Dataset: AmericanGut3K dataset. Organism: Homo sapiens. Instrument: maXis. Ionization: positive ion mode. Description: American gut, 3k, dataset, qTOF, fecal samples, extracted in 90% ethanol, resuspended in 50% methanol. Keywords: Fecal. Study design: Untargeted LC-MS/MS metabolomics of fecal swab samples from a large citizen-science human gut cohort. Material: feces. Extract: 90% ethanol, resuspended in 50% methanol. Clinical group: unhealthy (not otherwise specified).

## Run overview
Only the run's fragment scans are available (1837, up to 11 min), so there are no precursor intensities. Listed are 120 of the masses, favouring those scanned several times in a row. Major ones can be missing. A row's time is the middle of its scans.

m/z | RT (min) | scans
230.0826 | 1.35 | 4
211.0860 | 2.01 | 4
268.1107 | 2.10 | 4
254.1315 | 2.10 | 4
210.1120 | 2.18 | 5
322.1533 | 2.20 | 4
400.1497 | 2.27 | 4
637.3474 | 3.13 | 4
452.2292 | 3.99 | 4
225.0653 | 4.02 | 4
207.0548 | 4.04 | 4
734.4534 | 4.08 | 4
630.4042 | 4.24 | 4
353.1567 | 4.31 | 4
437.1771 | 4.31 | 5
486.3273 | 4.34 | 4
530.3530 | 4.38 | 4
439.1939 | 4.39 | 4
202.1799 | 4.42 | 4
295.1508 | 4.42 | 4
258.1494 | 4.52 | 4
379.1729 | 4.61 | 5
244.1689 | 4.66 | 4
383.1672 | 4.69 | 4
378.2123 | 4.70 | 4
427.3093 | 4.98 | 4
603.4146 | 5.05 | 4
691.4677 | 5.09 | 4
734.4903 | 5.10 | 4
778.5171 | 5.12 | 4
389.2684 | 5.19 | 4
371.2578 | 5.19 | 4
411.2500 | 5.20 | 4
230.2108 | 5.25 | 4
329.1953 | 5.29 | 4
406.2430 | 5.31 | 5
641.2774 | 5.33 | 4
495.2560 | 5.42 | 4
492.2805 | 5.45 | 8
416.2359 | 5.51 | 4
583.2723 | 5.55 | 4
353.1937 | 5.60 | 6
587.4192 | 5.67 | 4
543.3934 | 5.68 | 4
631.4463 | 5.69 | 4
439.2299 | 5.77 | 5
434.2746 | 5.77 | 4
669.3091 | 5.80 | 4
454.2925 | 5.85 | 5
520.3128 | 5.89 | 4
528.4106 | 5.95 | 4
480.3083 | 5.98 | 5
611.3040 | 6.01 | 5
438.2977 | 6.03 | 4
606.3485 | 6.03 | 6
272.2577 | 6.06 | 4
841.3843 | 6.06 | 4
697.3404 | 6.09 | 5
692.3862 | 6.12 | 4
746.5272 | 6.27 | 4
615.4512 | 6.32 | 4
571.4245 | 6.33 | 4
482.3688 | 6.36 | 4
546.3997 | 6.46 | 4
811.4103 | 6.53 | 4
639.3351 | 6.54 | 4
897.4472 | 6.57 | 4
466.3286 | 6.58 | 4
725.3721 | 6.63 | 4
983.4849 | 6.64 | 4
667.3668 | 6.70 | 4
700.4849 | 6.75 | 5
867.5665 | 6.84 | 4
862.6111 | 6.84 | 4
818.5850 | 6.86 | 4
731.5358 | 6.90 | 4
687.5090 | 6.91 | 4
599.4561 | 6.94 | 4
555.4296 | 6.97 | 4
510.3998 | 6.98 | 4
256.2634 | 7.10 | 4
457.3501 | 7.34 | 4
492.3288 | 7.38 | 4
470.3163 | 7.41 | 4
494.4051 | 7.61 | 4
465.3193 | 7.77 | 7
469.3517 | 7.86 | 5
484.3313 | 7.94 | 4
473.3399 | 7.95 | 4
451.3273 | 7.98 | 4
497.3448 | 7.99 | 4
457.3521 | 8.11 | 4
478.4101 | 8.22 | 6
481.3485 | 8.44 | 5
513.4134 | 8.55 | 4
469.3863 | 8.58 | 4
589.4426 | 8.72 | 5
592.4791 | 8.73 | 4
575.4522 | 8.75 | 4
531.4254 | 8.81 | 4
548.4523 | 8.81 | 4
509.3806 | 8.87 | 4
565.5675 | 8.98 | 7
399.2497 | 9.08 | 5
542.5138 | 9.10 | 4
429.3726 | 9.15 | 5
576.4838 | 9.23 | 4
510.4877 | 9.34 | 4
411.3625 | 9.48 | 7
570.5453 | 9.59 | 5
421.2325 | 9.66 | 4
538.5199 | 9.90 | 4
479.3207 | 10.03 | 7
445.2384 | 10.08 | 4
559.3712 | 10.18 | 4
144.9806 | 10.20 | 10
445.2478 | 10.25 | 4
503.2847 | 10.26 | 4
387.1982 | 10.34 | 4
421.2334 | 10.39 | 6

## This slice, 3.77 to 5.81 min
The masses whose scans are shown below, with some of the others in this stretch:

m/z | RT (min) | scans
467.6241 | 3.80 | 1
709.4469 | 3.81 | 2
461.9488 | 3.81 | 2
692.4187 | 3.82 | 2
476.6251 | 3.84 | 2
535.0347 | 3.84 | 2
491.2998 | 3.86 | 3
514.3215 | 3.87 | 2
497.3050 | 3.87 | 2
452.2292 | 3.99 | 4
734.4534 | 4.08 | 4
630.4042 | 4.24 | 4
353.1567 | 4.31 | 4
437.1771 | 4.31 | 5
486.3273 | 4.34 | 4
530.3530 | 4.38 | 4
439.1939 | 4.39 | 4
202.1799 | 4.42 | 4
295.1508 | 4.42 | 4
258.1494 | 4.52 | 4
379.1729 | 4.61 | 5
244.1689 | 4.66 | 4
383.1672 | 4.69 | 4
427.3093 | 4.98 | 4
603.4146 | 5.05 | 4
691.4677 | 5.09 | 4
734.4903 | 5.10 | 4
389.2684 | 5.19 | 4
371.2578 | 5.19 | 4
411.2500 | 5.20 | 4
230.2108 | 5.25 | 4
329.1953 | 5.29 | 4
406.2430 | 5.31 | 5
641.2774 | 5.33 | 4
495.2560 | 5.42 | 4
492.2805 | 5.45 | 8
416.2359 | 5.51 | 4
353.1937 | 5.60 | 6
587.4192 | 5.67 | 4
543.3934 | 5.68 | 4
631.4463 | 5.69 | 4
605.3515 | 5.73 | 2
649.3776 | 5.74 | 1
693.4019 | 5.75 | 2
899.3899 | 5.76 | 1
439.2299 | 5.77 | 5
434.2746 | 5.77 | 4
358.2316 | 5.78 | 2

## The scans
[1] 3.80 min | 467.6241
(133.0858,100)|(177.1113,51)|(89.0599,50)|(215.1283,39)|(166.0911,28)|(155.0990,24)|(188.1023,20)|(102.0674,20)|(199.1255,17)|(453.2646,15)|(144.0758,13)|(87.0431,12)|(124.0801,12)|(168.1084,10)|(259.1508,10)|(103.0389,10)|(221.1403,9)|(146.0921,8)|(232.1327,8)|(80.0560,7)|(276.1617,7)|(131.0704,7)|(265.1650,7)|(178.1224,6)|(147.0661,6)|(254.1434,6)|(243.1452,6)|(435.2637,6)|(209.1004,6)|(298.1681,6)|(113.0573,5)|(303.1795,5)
Low-mass fragments fit 144.0758 C5H10N3O2+, 133.0858 C6H13O3+, 131.0704 C6H11O3+, 103.0389 C4H7O3+, 89.0599 C4H9O2+, 87.0431 C4H7O2+.

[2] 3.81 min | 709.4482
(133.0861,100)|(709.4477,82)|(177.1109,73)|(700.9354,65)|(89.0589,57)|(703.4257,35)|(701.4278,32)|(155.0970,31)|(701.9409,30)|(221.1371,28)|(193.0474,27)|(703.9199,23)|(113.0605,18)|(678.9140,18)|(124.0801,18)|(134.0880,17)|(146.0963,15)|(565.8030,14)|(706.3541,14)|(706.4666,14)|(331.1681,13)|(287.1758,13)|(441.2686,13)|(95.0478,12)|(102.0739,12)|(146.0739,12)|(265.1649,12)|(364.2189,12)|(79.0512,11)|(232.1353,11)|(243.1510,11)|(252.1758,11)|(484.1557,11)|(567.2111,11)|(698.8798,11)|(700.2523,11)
Ion formula probably C34H65N2O13+. This ion alone may not settle the call.

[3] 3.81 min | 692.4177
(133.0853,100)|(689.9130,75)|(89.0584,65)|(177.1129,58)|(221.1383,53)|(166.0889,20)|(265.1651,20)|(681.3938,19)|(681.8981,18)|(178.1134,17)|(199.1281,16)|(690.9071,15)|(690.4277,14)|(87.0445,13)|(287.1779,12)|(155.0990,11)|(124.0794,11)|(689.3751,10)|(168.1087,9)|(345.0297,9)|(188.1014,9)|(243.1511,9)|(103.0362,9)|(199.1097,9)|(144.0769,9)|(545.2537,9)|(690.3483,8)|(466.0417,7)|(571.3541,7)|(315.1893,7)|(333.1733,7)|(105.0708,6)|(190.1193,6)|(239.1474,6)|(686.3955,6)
Ion formula probably C34H62NO13+. A better scan would help confirm this.

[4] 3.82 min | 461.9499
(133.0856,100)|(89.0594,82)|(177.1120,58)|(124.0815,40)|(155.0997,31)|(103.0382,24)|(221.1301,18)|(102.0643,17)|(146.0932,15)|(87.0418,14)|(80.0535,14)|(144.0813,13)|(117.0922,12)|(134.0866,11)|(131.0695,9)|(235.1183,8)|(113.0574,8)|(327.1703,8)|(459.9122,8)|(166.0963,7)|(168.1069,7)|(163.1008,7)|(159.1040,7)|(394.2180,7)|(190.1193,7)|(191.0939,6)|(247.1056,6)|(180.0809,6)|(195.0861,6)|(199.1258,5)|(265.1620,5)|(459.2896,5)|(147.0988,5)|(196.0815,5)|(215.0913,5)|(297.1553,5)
Low-mass fragments fit 166.0963 C8H12N3O+, 103.0382 C4H7O3+, 89.0594 C4H9O2+.

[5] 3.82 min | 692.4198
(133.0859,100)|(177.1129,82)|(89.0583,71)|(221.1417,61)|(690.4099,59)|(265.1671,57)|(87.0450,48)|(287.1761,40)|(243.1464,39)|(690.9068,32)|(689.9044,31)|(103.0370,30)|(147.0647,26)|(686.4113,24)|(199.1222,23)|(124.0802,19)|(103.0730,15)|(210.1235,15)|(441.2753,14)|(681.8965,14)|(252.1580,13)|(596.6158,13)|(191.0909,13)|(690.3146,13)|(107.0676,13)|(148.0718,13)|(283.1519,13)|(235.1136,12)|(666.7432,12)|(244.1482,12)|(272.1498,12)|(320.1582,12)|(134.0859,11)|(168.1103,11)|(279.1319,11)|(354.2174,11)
Ion formula probably C34H62NO13+. A better scan would help confirm this.

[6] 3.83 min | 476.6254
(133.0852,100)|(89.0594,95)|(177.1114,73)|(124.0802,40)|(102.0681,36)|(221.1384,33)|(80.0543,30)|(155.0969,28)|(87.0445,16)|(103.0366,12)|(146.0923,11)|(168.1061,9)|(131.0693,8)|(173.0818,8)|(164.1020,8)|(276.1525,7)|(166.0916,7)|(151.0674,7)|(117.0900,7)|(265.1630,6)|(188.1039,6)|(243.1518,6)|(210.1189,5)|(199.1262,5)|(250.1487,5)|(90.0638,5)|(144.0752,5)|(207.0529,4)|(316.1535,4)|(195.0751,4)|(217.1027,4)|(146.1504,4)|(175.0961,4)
Low-mass fragments fit 89.0594 C4H9O2+, 87.0445 C4H7O2+.

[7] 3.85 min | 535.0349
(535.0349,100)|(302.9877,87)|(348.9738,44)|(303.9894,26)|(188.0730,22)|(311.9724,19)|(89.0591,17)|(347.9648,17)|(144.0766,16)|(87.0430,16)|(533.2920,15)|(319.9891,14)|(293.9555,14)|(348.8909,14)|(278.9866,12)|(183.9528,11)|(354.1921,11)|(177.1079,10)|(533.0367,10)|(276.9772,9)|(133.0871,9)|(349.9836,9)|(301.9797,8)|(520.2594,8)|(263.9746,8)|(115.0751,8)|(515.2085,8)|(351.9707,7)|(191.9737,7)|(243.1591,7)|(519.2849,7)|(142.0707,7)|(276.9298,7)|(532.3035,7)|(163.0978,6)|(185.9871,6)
Low-mass fragments fit 89.0591 C4H9O2+, 87.0430 C4H7O2+.

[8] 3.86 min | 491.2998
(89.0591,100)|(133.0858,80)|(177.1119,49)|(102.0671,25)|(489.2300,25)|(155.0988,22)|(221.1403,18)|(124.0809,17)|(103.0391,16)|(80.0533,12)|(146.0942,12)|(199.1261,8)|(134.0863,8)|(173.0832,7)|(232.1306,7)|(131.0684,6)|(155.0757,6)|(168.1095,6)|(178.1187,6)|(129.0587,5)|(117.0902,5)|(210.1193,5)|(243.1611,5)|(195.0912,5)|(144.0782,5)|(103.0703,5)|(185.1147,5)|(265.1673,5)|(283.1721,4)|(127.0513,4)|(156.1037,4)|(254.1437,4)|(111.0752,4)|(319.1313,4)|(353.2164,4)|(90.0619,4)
Ion formula probably C28H43O7+. A better scan would help confirm this.
Fragment ions: 117.0902 C6H13O2+; 103.0391 C4H7O3+

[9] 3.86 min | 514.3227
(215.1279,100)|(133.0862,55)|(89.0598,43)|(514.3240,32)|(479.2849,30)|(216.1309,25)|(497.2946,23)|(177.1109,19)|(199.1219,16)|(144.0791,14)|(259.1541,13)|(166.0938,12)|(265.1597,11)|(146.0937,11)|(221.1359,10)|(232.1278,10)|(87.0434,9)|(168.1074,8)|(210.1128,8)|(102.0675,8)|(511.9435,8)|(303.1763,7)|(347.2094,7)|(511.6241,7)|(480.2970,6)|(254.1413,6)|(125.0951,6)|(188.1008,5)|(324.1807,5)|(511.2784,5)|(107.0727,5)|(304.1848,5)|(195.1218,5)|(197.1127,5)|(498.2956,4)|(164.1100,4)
C23H48NO11+; most likely C23H44O11 as [M+NH4]+. No structure assigned.
Candidates for C23H44O11 [M+NH4]+, with the chance of each: O=C(O)CCCCCCCC(=O)OCCOCCOCCOCCOCCOCCOCCO (in silico), p=0.18; none of these, p=0.82
Fragment ions: 514.3240 C23H48NO11+ precursor; 497.2946 C23H45O11+ (NH3 lost); 479.2849 C23H43O10+ (H2O + NH3 lost); 259.1541 C13H23O5+; 215.1279 C11H19O4+; 210.1128 C11H16NO3+; 195.1218 C8H19O5+; 133.0862 C6H13O3+; 125.0951 C8H13O+; 89.0598 C4H9O2+; 87.0434 C4H7O2+

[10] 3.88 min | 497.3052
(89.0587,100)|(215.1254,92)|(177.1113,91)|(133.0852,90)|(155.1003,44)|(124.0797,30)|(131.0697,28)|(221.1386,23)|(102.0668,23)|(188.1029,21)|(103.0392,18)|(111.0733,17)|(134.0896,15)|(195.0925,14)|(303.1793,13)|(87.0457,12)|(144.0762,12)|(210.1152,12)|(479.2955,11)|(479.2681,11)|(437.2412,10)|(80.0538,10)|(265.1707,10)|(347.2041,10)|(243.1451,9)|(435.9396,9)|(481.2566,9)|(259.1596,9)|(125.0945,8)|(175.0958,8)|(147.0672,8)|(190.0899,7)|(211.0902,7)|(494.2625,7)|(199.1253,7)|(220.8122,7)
Low-mass fragments fit 103.0392 C4H7O3+, 89.0587 C4H9O2+.

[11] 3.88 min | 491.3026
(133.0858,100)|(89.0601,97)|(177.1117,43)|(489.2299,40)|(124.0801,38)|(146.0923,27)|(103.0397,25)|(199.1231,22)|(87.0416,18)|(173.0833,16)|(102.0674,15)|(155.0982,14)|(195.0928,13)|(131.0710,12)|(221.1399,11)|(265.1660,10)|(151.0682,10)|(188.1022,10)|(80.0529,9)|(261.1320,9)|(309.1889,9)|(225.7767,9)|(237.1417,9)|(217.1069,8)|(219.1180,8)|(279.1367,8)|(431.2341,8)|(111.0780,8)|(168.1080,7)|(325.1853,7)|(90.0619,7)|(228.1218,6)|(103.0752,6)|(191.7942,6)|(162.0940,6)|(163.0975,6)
Ion formula probably C28H43O7+. A better scan would help confirm this.
Fragment ions: 309.1889 C14H29O7+; 261.1320 C12H21O6+; 217.1069 C10H17O5+; 103.0752 C5H11O2+

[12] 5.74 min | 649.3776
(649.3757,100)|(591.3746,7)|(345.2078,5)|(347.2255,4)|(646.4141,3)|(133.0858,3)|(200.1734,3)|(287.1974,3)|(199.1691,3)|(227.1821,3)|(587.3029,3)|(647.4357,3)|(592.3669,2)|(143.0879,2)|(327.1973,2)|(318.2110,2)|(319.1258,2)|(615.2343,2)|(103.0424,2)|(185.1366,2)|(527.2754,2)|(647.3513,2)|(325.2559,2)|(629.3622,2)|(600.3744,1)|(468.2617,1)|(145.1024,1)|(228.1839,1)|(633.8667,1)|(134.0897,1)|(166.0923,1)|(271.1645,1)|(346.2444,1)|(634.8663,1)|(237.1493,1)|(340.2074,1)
Ion formula probably C32H57O13+. A better scan would help confirm this.

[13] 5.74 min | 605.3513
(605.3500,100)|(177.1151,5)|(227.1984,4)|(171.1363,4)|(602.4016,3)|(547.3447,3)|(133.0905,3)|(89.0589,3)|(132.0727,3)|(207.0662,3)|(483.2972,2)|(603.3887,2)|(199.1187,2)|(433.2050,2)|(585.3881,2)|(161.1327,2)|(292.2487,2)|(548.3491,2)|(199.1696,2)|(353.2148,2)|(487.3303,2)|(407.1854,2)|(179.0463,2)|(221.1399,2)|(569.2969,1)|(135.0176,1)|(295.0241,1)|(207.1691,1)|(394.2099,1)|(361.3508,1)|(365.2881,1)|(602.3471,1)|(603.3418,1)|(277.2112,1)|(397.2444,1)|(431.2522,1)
Composition C28H54NaO12+; not identified further. A better scan would help confirm this.

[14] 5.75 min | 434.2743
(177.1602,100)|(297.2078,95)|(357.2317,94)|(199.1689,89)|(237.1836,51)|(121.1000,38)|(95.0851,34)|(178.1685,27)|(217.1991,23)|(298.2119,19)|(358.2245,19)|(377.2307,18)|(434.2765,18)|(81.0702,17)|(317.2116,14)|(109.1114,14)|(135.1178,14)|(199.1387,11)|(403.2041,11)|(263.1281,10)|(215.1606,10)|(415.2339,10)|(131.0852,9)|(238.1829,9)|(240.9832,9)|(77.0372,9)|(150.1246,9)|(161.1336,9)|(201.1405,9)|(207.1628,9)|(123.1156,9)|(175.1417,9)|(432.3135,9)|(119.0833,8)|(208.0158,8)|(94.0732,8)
Composition C21H40NO8+; not identified further. A better scan would help confirm this.

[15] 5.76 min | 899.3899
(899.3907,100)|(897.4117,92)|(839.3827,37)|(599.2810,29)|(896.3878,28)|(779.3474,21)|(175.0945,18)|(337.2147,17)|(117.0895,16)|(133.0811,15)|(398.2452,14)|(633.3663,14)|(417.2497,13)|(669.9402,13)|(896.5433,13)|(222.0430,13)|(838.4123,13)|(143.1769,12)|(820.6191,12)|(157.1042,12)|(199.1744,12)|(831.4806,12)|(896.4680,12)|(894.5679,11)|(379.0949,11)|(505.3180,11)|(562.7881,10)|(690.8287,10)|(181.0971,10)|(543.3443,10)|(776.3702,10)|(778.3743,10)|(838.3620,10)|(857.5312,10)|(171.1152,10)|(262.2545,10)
Ion formula probably C41H64NaO20+. A better scan would help confirm this.

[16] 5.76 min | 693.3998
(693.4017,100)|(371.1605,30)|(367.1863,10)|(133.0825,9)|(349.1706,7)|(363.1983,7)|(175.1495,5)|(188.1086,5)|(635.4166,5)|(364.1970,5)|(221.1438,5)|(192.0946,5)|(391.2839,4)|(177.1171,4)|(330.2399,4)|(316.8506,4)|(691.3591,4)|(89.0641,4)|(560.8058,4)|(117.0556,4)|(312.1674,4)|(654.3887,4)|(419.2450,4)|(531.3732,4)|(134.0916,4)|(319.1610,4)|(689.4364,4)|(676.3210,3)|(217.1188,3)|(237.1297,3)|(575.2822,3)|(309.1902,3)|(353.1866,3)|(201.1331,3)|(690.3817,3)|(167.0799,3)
Ion formula probably C32H62NaO14+. This ion alone may not settle the call.

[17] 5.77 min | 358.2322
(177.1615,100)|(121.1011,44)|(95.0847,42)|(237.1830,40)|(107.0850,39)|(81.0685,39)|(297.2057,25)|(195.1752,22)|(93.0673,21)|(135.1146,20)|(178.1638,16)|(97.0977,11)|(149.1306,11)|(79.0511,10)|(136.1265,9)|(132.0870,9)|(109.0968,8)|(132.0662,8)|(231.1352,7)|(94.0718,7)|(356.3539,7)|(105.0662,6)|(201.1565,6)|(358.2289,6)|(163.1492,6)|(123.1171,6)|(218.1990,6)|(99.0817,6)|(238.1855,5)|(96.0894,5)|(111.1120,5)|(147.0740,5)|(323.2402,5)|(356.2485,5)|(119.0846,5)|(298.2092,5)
Low-mass fragments fit 123.1171 C9H15+, 121.1011 C9H13+, 107.0850 C8H11+, 95.0847 C7H11+.

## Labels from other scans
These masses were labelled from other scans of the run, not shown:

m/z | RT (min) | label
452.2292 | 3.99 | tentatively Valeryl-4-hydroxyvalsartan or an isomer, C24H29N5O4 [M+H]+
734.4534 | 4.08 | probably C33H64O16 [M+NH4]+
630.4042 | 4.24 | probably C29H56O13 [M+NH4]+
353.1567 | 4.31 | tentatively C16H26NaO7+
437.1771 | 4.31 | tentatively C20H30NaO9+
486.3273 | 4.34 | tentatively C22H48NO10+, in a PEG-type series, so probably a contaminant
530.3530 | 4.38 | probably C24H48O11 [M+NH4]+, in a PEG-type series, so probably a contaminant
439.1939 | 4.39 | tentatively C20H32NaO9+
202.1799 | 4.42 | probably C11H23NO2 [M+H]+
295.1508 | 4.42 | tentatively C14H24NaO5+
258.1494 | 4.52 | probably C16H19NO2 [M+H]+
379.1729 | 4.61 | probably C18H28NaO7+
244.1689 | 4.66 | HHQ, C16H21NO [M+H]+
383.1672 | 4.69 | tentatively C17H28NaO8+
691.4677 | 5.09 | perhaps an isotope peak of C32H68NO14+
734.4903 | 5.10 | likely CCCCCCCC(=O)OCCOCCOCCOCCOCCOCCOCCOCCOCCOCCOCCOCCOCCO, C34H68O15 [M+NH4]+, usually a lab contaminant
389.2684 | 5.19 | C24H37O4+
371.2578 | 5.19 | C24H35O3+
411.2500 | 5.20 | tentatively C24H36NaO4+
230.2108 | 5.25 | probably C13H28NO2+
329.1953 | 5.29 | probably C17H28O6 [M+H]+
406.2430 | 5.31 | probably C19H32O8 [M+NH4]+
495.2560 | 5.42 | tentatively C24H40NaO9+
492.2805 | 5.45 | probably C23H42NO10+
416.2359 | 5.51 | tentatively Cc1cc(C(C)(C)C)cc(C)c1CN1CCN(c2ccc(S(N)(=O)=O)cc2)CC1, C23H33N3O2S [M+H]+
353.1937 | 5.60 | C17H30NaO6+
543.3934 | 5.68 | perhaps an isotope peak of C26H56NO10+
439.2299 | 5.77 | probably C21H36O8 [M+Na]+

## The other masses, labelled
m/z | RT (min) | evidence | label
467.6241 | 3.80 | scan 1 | unknown
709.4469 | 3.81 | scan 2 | tentatively C34H65N2O13+
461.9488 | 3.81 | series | probably a PEG-type polymer or detergent, in a series with steps of C2H4O
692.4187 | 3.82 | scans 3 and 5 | tentatively C34H62NO13+, in a PEG-type series, so probably a contaminant
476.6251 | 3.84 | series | probably a PEG-type polymer or detergent, in a series with steps of C2H4O
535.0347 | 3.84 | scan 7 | unknown
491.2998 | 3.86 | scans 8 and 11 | tentatively C28H43O7+, in a PEG-type series, so probably a contaminant
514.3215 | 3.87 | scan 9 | probably C23H44O11 [M+NH4]+
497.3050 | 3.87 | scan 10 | unknown
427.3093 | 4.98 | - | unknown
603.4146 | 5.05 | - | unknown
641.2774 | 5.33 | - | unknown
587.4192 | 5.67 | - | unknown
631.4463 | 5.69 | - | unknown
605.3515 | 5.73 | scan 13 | probably C28H54NaO12+, in a PEG-type series, so probably a contaminant
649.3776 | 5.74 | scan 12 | tentatively C32H57O13+, in a PEG-type series, so probably a contaminant
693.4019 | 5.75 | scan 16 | tentatively C32H62NaO14+, in a PEG-type series, so probably a contaminant
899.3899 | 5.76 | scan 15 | tentatively C41H64NaO20+
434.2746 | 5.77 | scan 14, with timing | probably [M+NH4]+ of the molecule that gives 439.2299 (C21H36O8)
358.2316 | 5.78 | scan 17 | unknown

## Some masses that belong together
- At 5.77 min, 2 masses probably come from one molecule, C21H36O8: 439.2299 [M+Na]+ and 434.2746 [M+NH4]+.